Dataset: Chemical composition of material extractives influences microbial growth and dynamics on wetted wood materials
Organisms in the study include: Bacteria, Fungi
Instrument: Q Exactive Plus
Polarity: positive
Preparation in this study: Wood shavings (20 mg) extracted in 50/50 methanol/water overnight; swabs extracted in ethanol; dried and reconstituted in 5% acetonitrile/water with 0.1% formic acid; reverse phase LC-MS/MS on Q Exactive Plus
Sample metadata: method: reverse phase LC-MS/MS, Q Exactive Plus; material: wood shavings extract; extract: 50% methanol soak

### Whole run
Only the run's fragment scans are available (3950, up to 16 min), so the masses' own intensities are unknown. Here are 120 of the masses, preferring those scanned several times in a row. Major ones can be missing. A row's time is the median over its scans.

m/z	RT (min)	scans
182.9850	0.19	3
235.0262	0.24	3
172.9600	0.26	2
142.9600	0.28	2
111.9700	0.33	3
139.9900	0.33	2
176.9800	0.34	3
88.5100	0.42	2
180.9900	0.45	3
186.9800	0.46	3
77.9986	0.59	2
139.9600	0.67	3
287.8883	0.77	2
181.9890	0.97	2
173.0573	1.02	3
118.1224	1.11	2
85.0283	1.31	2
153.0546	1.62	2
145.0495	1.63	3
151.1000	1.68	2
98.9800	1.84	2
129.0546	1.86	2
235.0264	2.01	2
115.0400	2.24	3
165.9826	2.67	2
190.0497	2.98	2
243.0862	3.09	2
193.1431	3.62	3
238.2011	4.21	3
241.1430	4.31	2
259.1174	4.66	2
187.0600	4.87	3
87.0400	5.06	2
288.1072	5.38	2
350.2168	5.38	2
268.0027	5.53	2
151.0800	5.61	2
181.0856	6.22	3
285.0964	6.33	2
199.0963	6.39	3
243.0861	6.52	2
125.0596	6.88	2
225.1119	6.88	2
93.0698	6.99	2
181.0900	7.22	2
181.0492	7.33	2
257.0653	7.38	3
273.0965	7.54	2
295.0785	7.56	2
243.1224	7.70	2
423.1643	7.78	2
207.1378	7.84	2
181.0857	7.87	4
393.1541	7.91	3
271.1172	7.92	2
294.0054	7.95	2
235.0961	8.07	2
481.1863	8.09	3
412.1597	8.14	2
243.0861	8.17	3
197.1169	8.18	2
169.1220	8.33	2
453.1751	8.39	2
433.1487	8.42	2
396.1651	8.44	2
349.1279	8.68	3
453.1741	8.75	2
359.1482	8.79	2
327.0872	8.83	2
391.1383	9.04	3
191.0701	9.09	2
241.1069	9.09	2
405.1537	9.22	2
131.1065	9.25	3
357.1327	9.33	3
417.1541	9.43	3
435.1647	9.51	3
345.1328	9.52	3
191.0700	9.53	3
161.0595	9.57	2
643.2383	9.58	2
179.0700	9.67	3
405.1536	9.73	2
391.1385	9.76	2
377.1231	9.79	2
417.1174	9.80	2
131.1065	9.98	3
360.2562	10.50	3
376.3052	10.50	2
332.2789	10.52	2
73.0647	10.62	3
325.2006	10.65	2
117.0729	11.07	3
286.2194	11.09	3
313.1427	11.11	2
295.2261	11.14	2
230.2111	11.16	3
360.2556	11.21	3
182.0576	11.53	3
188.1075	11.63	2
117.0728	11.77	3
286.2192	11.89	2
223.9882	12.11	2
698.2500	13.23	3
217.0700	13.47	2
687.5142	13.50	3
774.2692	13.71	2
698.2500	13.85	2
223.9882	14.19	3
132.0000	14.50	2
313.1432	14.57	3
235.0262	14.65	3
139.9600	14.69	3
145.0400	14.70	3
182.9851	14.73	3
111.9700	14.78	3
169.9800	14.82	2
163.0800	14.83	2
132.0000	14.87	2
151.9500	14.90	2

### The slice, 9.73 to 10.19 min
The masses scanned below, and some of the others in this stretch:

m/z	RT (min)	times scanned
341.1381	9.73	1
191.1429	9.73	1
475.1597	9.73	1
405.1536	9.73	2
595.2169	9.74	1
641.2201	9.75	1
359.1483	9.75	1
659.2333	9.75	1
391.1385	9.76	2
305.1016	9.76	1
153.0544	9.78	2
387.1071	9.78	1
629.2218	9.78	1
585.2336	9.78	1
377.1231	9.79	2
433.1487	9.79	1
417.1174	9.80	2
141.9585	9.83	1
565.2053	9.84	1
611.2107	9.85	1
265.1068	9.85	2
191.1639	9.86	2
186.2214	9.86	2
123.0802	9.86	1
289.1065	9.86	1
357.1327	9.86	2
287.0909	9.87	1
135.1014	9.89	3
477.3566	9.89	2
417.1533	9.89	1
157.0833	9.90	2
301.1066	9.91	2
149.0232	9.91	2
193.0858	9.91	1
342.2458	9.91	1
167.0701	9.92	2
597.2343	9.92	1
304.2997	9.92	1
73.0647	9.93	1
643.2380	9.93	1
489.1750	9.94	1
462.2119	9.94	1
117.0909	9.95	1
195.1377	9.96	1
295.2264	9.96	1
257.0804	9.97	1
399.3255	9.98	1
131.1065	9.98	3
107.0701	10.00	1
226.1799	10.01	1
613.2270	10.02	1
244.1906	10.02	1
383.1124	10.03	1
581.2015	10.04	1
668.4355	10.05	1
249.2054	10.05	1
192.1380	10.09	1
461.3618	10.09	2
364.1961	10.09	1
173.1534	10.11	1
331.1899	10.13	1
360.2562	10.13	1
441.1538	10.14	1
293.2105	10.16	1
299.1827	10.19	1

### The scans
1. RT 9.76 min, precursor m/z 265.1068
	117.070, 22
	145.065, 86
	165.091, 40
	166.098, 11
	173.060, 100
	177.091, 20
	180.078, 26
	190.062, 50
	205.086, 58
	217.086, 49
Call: The ion is C14H17O5+. (p = 1.00).
Annotated peaks:
217.086 = C13H13O3+ (CH4O2 lost)
205.086 = C12H13O3+ (C2H4O2 lost)
177.091 = C11H13O2+ (C3H4O3 lost)
173.060 = C11H9O2+ (C3H8O3 lost)
165.091 = C10H13O2+ (C4H4O3 lost)
145.065 = C10H9O+ (C4H8O4 lost)
117.070 = C9H9+ (C5H8O5 lost)

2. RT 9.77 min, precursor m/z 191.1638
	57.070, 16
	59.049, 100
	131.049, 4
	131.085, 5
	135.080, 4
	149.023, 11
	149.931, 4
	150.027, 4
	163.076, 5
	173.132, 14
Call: C10H23O3+; most likely C10H22O3 as [M+H]+. No structure assigned. (p = 0.92). Likely class: Organooxygen compounds.
Annotated peaks:
59.049 = C3H7O+ (C7H16O2 lost)
57.070 = C4H9+ (C6H14O3 lost)
Possible structures for C10H22O3 [M+H]+ (probability):
1-(1-butoxypropan-2-yloxy)propan-2-ol, CCCCOCC(C)OCC(C)O 0.17
3-(3-butoxypropoxy)propan-1-ol, CCCCOCCCOCCCO (in silico) 0.03
not listed 0.80

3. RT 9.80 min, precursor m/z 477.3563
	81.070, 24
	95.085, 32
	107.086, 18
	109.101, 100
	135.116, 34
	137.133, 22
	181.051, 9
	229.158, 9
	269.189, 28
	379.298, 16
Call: Best ion formula, uncertain: C29H49O5+. (p = 0.51).
Annotated peaks:
379.298 = C27H39O+
229.158 = C16H21O+
181.051 = C9H9O4+
137.133 = C10H17+
135.116 = C10H15+
109.101 = C8H13+
107.086 = C8H11+
95.085 = C7H11+
81.070 = C6H9+

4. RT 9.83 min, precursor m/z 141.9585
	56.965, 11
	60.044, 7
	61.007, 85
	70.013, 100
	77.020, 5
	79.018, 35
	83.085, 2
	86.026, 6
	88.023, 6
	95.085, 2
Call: Formula: undetermined. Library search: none.

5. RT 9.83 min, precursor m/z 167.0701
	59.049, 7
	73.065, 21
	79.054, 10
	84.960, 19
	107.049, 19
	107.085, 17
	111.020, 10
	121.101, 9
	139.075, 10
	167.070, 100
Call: C9H11O3+; most likely C9H10O3 as [M+H]+. No structure assigned.

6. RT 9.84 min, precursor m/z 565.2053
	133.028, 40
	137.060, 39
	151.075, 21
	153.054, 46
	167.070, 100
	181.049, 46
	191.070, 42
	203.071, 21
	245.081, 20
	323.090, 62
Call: Best ion formula, uncertain: C31H33O10+. (p = 0.77).
Annotated peaks:
323.090 = C19H15O5+
245.081 = C14H13O4+
203.071 = C12H11O3+
191.070 = C11H11O3+
181.049 = C9H9O4+
167.070 = C9H11O3+
153.054 = C8H9O3+
151.075 = C9H11O2+
137.060 = C8H9O2+
133.028 = C8H5O2+

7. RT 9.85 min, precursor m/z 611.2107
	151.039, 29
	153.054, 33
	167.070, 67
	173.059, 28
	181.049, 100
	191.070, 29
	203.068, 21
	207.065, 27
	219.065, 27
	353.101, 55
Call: Best ion formula, uncertain: C32H35O12+. (p = 0.58).
Annotated peaks:
353.101 = C20H17O6+
219.065 = C12H11O4+
207.065 = C11H11O4+
191.070 = C11H11O3+
181.049 = C9H9O4+
173.059 = C11H9O2+
167.070 = C9H11O3+
153.054 = C8H9O3+
151.039 = C8H7O3+

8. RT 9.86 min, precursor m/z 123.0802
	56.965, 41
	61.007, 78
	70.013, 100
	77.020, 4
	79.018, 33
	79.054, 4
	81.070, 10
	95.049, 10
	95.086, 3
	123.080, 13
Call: C8H11O+; most likely C8H10O as [M+H]+. No structure assigned.

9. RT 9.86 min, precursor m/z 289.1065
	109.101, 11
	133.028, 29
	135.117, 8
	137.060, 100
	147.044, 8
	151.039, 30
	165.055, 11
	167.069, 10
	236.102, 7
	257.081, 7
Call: C16H17O5+; most likely C16H16O5 as [M+H]+. No structure assigned. (p = 0.95). Likely class: Stilbenes.
Annotated peaks:
257.081 = C15H13O4+ (CH4O lost)
167.069 = C9H11O3+ (C7H6O2 lost)
165.055 = C9H9O3+ (C7H8O2 lost)
151.039 = C8H7O3+ (C8H10O2 lost)
147.044 = C9H7O2+ (C7H10O3 lost)
137.060 = C8H9O2+ (C8H8O3 lost)
133.028 = C8H5O2+ (C8H12O3 lost)
109.101 = C8H13+ (C8H4O5 lost)
Possible structures for C16H16O5 [M+H]+ (probability):
1,2-bis(4-hydroxy-3-methoxyphenyl)ethanone, COc1cc(CC(=O)c2ccc(O)c(OC)c2)ccc1O 0.23
COc1ccc(C(=O)Cc2ccc(O)c(OC)c2)c(O)c1 0.03
not listed 0.74

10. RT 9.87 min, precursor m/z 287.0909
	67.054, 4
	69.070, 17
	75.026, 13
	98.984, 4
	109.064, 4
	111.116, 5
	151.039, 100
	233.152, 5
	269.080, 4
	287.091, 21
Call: The ion is C16H15O5+. (p = 0.99).
Annotated peaks:
287.091 = C16H15O5+ precursor
269.080 = C16H13O4+ (H2O lost)
151.039 = C8H7O3+ (C8H8O2 lost)
109.064 = C7H9O+ (C9H6O4 lost)
69.070 = C5H9+

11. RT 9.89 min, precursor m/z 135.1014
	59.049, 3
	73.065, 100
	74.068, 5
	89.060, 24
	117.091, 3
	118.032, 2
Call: Likely 2-(2-Ethoxyethoxy)ethanol, CCOCCOCCO (C6H14O3, [M+H]+). (p = 0.80). Likely class: Organooxygen compounds.
Annotated peaks:
89.060 = C4H9O2+ (C2H6O lost)
73.065 = C4H9O+ (*CCOCC)
Possible structures for C6H14O3 [M+H]+ (probability):
2-(2-Ethoxyethoxy)ethanol, CCOCCOCCO 0.80
not listed 0.20

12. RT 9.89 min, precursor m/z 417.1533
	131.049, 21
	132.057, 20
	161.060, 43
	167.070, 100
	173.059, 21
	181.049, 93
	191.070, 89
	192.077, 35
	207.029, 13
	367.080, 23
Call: Best ion formula, uncertain: C22H25O8+. (p = 0.84).
Annotated peaks:
207.029 = C10H7O5+
191.070 = C11H11O3+
181.049 = C9H9O4+
173.059 = C11H9O2+
167.070 = C9H11O3+
161.060 = C10H9O2+
131.049 = C9H7O+

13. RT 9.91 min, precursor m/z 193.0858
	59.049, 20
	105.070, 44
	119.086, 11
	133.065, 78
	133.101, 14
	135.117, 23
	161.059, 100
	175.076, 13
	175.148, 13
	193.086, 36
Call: The ion is C11H13O3+. (p = 1.00). Likely class: Phenols.
Annotated peaks:
193.086 = C11H13O3+ precursor
175.076 = C11H11O2+ (H2O lost)
161.059 = C10H9O2+ (CH4O lost)
133.065 = C9H9O+ (C2H4O2 lost)
119.086 = C9H11+ (C2H2O3 lost)
105.070 = C8H9+ (C3H4O3 lost)
59.049 = C3H7O+ (C8H6O2 lost)

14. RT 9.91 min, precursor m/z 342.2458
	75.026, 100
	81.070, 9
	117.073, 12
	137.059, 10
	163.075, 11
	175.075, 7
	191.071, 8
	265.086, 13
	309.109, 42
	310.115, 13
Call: Small ions: 81.070 C6H9+. Formula: undetermined. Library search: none.

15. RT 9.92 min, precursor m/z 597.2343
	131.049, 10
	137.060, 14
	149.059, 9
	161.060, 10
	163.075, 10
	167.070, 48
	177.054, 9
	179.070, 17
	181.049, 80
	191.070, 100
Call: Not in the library, but it fragments like HDPP-syringaresinol (COc1cc(C(=O)C(CO)Oc2c(OC)cc(C3OCC4C(c5cc(OC)c(O)c(OC)c5)OCC34)cc2OC)cc(OC)c1O) offset by -46.0055 = -CH2O2. Ion C32H37O11+, neutral C32H36O11. The link is tentative.
Annotated peaks:
191.070 = C11H11O3+
181.049 = C9H9O4+
179.070 = C10H11O3+
167.070 = C9H11O3+
163.075 = C10H11O2+
161.060 = C10H9O2+
149.059 = C9H9O2+
137.060 = C8H9O2+
131.049 = C9H7O+

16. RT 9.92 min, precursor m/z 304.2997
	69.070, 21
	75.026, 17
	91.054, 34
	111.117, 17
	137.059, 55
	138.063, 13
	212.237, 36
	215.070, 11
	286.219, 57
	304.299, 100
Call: The ion is C21H38N+.

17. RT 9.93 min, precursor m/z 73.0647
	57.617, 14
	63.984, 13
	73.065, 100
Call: The ion is C4H9O+. A better scan would help confirm this.

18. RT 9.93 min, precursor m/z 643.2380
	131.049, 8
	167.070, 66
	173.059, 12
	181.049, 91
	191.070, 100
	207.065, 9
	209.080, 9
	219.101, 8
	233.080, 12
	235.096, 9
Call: C33H38O13, seen as [M+H]+. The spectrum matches HDPP-syringaresinol, COc1cc(C(=O)C(CO)Oc2c(OC)cc(C3OCC4C(c5cc(OC)c(O)c(OC)c5)OCC34)cc2OC)cc(OC)c1O (MSI level 2).
Annotated peaks:
235.096 = C13H15O4+
233.080 = C13H13O4+
219.101 = C13H15O3+
209.080 = C11H13O4+
207.065 = C11H11O4+
191.070 = C11H11O3+
181.049 = C9H9O4+ (*C(=O)c1cc(OC)c(O)c(OC)c1)
173.059 = C11H9O2+
167.070 = C9H11O3+
131.049 = C9H7O+

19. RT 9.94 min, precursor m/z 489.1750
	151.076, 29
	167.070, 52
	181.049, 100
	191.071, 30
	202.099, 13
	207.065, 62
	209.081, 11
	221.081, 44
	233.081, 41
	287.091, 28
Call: Best ion formula, uncertain: C25H29O10+. (p = 0.84).
Annotated peaks:
287.091 = C16H15O5+
233.081 = C13H13O4+
221.081 = C12H13O4+
209.081 = C11H13O4+
207.065 = C11H11O4+
191.071 = C11H11O3+
181.049 = C9H9O4+
167.070 = C9H11O3+
151.076 = C9H11O2+

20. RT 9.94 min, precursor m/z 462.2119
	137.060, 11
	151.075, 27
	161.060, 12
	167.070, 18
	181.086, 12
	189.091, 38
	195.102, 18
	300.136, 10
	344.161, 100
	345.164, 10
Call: C24H32NO8+; most likely C24H28O8 as [M+NH4]+. No structure assigned. (p = 0.83).
Annotated peaks:
195.102 = C11H15O3+
189.091 = C12H13O2+
181.086 = C10H13O3+
167.070 = C9H11O3+
161.060 = C10H9O2+
151.075 = C9H11O2+
137.060 = C8H9O2+

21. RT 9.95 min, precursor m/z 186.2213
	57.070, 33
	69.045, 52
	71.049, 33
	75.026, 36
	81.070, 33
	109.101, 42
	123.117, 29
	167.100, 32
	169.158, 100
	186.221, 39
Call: Best ion formula, uncertain: C12H28N+. Some main peaks are unassigned, so the spectrum may be mixed.

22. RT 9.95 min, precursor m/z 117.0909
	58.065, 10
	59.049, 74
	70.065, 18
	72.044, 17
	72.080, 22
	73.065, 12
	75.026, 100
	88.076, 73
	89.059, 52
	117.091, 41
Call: Possibly a dimer of the ion at 59.049. Losses from the precursor: C2H4 to 89.059. Small ions: 89.059 C4H9O2+, 88.076 C4H10NO+, 72.080 C4H10N+, 72.044 C3H6NO+, 70.065 C4H8N+, 59.049 C3H7O+, 58.065 C3H8N+. Formula: undetermined. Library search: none.

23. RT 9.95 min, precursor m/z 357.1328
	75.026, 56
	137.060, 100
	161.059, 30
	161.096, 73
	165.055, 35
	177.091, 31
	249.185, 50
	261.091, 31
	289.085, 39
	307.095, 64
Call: C20H21O6+; most likely C20H20O6 as [M+H]+. No structure assigned. (p = 0.81).
Annotated peaks:
307.095 = C19H15O4+
289.085 = C19H13O3+
261.091 = C18H13O2+
177.091 = C11H13O2+ (C9H8O4 lost)
165.055 = C9H9O3+ (C11H12O3 lost)
161.096 = C11H13O+ (C9H8O5 lost)
161.059 = C10H9O2+ (C10H12O4 lost)
137.060 = C8H9O2+
Possible structures for C20H20O6 [M+H]+ (probability):
Balanophonin, COc1cc(C2Oc3c(OC)cc(C=CC=O)cc3C2CO)ccc1O 0.22
Acutissimalignan b, COc1cc(C=C2C(=O)OCC2Cc2ccc(O)c(OC)c2)ccc1O 0.04
Conidendrin, COc1cc(C2c3cc(O)c(OC)cc3CC3C(=O)OCC32)ccc1O 0.03
COc1cc2c(cc1O)-c1c(OC)cc(C=CC=O)cc1C(CO)C2O 0.03
not listed 0.68

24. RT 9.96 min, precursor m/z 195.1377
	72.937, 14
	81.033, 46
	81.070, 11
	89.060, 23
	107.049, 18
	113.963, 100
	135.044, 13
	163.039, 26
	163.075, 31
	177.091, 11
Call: C12H19O2+; most likely C12H18O2 as [M+H]+. No structure assigned. Some main peaks are unassigned, so the spectrum may be mixed.

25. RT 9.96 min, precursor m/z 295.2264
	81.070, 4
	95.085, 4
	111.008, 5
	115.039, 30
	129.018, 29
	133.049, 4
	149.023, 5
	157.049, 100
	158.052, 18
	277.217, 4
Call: The ion is C18H31O3+. A better scan would help confirm this. Some main peaks are unassigned, so the spectrum may be mixed.

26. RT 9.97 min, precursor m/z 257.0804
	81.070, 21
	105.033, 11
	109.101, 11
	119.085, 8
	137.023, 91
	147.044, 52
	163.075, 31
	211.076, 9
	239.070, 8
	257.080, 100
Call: Tentatively isoliquiritigenin, O=C(C=Cc1ccc(O)cc1)c1ccc(O)cc1O or a related isomer (C15H12O4, [M+H]+). (p = 0.62).
Annotated peaks:
257.080 = C15H13O4+ precursor
239.070 = C15H11O3+ (H2O lost)
211.076 = C14H11O2+ (CH2O2 lost)
147.044 = C9H7O2+ (C6H6O2 lost)
137.023 = C7H5O3+ (C8H8O lost)
105.033 = C7H5O+ (C8H8O3 lost)
Possible structures for C15H12O4 [M+H]+ (probability):
isoliquiritigenin, O=C(C=Cc1ccc(O)cc1)c1ccc(O)cc1O 0.18
O=C1C(=C2C=CC(O)=CC2)COc2cc(O)ccc21 0.09
Liquiritigenin, O=C1CC(c2ccc(O)cc2)Oc2cc(O)ccc21 0.08
not listed 0.65

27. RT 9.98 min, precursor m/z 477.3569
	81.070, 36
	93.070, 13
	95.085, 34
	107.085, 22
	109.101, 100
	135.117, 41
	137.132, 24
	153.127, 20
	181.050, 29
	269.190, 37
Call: Best ion formula, uncertain: C29H49O5+. (p = 0.51).
Annotated peaks:
181.050 = C9H9O4+
153.127 = C10H17O+
137.132 = C10H17+
135.117 = C10H15+
109.101 = C8H13+
107.085 = C8H11+
95.085 = C7H11+
93.070 = C7H9+
81.070 = C6H9+

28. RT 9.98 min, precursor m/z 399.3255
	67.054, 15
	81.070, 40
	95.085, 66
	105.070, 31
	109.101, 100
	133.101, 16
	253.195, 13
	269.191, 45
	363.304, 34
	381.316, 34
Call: C27H43O2+; most likely C27H42O2 as [M+H]+. No structure assigned. (p = 0.84). Likely class: Steroids and steroid derivatives.
Annotated peaks:
381.316 = C27H41O+ (H2O lost)
363.304 = C27H39+ (2 H2O lost)
269.191 = C19H25O+ (C8H18O lost)
253.195 = C19H25+ (C8H18O2 lost)
133.101 = C10H13+
109.101 = C8H13+
105.070 = C8H9+
95.085 = C7H11+
81.070 = C6H9+
67.054 = C5H7+
Possible structures for C27H42O2 [M+H]+ (probability):
CC(C)=CCCC(C)C1CCC2C3=CC=C4CC(O)CC(O)C4(C)C3CCC21C 0.07
CC(C)=CC=CC(C)C1CCC2C3C(O)C=C4CC(O)CCC4(C)C3CCC12C 0.06
not listed 0.87

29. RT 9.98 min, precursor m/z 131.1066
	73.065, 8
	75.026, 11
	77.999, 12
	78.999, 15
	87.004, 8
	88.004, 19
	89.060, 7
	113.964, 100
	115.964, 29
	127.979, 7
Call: Best ion formula, uncertain: C7H15O2+. This spectrum alone may not be enough to confirm it. Some main peaks are unassigned, so the spectrum may be mixed.

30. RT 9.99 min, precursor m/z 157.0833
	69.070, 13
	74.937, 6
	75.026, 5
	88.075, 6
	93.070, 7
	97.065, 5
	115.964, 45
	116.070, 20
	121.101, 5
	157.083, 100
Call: Best ion formula, uncertain: C6H14NaO3+. This spectrum alone may not be enough to confirm it.

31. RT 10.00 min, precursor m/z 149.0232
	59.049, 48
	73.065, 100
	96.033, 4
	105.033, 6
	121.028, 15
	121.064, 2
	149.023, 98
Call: Best ion formula, uncertain: C8H5O3+. A better scan would help confirm this. Some main peaks are unassigned, so the spectrum may be mixed.

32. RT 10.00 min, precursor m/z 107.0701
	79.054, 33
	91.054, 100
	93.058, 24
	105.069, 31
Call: The ion is C4H11O3+.

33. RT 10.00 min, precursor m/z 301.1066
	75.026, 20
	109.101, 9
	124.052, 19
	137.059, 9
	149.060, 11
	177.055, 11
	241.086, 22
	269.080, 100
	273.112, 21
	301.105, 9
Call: The ion is C17H17O5+. (p = 1.00).
Annotated peaks:
301.105 = C17H17O5+ precursor
273.112 = C16H17O4+ (CO lost)
269.080 = C16H13O4+ (CH4O lost)
241.086 = C15H13O3+ (C2H4O2 lost)
177.055 = C10H9O3+ (C7H8O2 lost)
149.060 = C9H9O2+ (C8H8O3 lost)
137.059 = C8H9O2+ (C9H8O3 lost)

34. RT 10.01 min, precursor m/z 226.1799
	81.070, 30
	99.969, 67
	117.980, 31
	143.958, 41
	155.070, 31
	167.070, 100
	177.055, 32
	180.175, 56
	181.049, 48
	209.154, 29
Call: Best ion formula, uncertain: C13H24NO2+. Some main peaks are unassigned, so the spectrum may be mixed.

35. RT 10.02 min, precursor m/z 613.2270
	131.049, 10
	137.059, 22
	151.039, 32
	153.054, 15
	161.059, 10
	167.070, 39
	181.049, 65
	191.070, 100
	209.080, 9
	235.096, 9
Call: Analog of HDPP-syringaresinol (COc1cc(C(=O)C(CO)Oc2c(OC)cc(C3OCC4C(c5cc(OC)c(O)c(OC)c5)OCC34)cc2OC)cc(OC)c1O); mass difference -30.0106, -CH2O. So [M+H]+ of C32H36O12. The scaffold is a hypothesis.
Annotated peaks:
235.096 = C13H15O4+
209.080 = C11H13O4+
191.070 = C11H11O3+
181.049 = C9H9O4+
167.070 = C9H11O3+
161.059 = C10H9O2+
153.054 = C8H9O3+
151.039 = C8H7O3+
137.059 = C8H9O2+
131.049 = C9H7O+

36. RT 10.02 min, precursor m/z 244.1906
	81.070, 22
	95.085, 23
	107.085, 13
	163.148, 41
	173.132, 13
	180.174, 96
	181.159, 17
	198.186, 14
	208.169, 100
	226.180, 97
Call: C13H26NO3+; most likely C13H25NO3 as [M+H]+. No structure assigned. (p = 0.97). Likely class: Fatty Acyls.
Annotated peaks:
226.180 = C13H24NO2+ (H2O lost)
208.169 = C13H22NO+ (2 H2O lost)
198.186 = C12H24NO+ (CH2O2 lost)
181.159 = C12H21O+ (CH5NO2 lost)
180.174 = C12H22N+ (CH2O2 + H2O lost)
173.132 = C13H17+
163.148 = C12H19+
107.085 = C8H11+
95.085 = C7H11+ (C6H15NO3 lost)
81.070 = C6H9+ (C7H17NO3 lost)
Possible structures for C13H25NO3 [M+H]+ (probability):
13-amino-13-oxotridecanoic acid, NC(=O)CCCCCCCCCCCC(=O)O (in silico) 0.21
not listed 0.79

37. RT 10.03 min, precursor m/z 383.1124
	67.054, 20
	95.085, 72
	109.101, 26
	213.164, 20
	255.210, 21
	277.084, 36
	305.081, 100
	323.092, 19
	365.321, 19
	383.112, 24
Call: Best ion formula, uncertain: C21H19O7+. (p = 0.63).
Annotated peaks:
383.112 = C21H19O7+ precursor
323.092 = C19H15O5+ (C2H4O2 lost)
305.081 = C19H13O4+ (C2H6O3 lost)
277.084 = C18H13O3+ (C3H6O4 lost)
95.085 = C7H11+
67.054 = C5H7+

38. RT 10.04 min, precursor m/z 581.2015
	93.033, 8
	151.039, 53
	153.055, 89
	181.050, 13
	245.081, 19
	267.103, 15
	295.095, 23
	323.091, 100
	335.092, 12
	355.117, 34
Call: Best ion formula, uncertain: C31H33O11+. (p = 0.79).
Annotated peaks:
355.117 = C20H19O6+
335.092 = C20H15O5+
323.091 = C19H15O5+
295.095 = C18H15O4+
267.103 = C17H15O3+
245.081 = C14H13O4+
181.050 = C9H9O4+
153.055 = C8H9O3+
151.039 = C8H7O3+
93.033 = C6H5O+

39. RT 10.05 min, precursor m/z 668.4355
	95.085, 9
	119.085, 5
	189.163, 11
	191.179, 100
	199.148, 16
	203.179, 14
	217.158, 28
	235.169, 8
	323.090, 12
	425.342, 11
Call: Best ion formula, uncertain: C36H62NO10+. (p = 0.63).
Annotated peaks:
425.342 = C29H45O2+
323.090 = C19H15O5+
235.169 = C15H23O2+
217.158 = C15H21O+
203.179 = C15H23+
199.148 = C15H19+
191.179 = C14H23+
189.163 = C14H21+
119.085 = C9H11+
95.085 = C7H11+
Possible structures for C36H58O10 [M+NH4]+ (probability):
CC1(C)CCC2(C(=O)OOC3OC(CO)C(O)C(O)C3O)C(O)CC3(C)C(=CCC4C5(C)CCC(O)C(C)(C)C5CCC43C)C2C1 0.10
CC1(C)CC(O)C2(C(=O)O)CCC3(C)C(=CCC4C5(C)C(OC6OC(CO)C(O)C(O)C6O)CC(O)C(C)(C)C5CCC43C)C2C1 0.08
CC1(C)CCC2(C(=O)O)CCC3(C)C(=CCC4C5(C)CC(OC6OC(CO)C(O)C(O)C6O)C(O)C(C)(C)C5CCC43C)C2C1O 0.05
CC(C)C1CC(O)C2(C(=O)OC3OC(CO)C(O)C(O)C3O)CCC3(C)C(=CCC4C5(C)CCC(O)C(C)(CO)C5CCC43C)C12 0.05
CC1(C)CC2C3=CCC4C5(C)CC(O)C(O)C(C)(C)C5CCC4(C)C3(C)CCC2(C(=O)O)CC1OC1OC(CO)C(O)C(O)C1O 0.03
not listed 0.69

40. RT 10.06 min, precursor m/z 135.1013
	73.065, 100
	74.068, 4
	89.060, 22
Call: Likely 2-(2-Ethoxyethoxy)ethanol, CCOCCOCCO (C6H14O3, [M+H]+). (p = 0.80). Likely class: Organooxygen compounds.
Annotated peaks:
89.060 = C4H9O2+ (C2H6O lost)
73.065 = C4H9O+ (*CCOCC)
Possible structures for C6H14O3 [M+H]+ (probability):
2-(2-Ethoxyethoxy)ethanol, CCOCCOCCO 0.80
not listed 0.20

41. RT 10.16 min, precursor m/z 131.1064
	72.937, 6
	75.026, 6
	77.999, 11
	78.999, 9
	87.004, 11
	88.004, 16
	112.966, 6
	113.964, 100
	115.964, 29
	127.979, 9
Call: Best ion formula, uncertain: C7H15O2+. Another ion of the same compound would help confirm this. Some main peaks are unassigned, so the spectrum may be mixed.

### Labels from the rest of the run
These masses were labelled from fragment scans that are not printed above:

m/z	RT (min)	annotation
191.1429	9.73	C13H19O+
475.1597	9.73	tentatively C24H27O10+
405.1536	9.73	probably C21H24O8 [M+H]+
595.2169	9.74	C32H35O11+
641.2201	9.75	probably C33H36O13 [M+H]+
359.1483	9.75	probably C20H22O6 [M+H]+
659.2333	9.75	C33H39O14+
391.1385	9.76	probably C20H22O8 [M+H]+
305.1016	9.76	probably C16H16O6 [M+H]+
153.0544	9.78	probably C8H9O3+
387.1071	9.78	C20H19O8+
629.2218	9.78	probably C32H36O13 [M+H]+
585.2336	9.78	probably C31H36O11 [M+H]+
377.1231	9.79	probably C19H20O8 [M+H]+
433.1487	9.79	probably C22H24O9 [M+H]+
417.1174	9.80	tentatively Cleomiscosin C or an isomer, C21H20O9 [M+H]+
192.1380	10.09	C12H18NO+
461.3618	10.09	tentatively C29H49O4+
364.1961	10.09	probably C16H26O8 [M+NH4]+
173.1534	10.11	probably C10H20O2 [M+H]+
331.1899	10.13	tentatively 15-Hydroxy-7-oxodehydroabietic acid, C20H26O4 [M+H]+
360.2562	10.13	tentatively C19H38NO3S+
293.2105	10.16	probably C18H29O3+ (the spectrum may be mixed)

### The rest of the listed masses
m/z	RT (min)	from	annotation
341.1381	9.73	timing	probably [M+H-H2O]+ of the molecule that gives 359.1483 (C20H22O6)
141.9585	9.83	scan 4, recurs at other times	no label (perhaps background, or a peak's tail)
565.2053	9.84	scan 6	tentatively C31H33O10+
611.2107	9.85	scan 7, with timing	probably [M+H-H2O]+ of the molecule that gives 629.2218 (C32H36O13)
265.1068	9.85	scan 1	C14H17O5+
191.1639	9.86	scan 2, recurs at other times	probably C10H22O3 [M+H]+ (perhaps background, or a peak's tail)
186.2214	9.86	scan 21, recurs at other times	tentatively C12H28N+ (the spectrum may be mixed) (perhaps background, or a peak's tail)
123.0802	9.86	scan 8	probably C8H10O [M+H]+
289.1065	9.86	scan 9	probably C16H16O5 [M+H]+
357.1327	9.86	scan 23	probably C20H20O6 [M+H]+
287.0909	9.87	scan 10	C16H15O5+
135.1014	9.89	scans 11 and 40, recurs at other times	likely 2-(2-Ethoxyethoxy)ethanol, C6H14O3 [M+H]+, usually a lab contaminant (perhaps background, or a peak's tail)
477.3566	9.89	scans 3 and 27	tentatively C29H49O5+
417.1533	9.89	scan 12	tentatively C22H25O8+
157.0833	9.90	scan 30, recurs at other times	tentatively C6H14NaO3+ (perhaps background, or a peak's tail)
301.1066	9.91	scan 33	C17H17O5+
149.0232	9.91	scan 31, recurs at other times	tentatively C8H5O3+ (the spectrum may be mixed) (perhaps background, or a peak's tail)
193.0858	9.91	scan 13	C11H13O3+
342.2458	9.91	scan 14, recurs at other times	no label (perhaps background, or a peak's tail)
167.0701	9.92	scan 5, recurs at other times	probably C9H10O3 [M+H]+ (perhaps background, or a peak's tail)
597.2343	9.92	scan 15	C32H37O11+
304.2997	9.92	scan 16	probably C21H38N+
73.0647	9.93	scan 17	probably C4H9O+
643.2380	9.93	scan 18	putatively HDPP-syringaresinol, C33H38O13 [M+H]+
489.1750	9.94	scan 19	tentatively C25H29O10+
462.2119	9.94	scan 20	probably C24H28O8 [M+NH4]+
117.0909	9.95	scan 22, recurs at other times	no label (perhaps background, or a peak's tail)
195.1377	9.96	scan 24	probably C12H18O2 [M+H]+ (the spectrum may be mixed)
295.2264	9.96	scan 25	probably C18H31O3+ (the spectrum may be mixed)
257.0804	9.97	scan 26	tentatively isoliquiritigenin or an isomer, C15H12O4 [M+H]+
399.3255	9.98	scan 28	probably C27H42O2 [M+H]+
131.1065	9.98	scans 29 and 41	tentatively C7H15O2+ (the spectrum may be mixed)
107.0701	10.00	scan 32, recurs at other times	probably C4H11O3+ (perhaps background, or a peak's tail)
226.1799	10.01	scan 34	tentatively C13H24NO2+ (the spectrum may be mixed)
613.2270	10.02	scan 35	probably C32H36O12 [M+H]+
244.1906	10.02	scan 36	probably C13H25NO3 [M+H]+
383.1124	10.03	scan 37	tentatively C21H19O7+
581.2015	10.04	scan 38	tentatively C31H33O11+
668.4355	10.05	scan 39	tentatively C36H62NO10+
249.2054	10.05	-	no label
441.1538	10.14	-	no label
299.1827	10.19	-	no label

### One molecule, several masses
- At 9.75 min, 2 masses probably come from one molecule, C20H22O6: 359.1483 [M+H]+ and 341.1381 [M+H-H2O]+.
- At 9.78 min, 2 masses probably come from one molecule, C32H36O13: 629.2218 [M+H]+ and 611.2107 [M+H-H2O]+.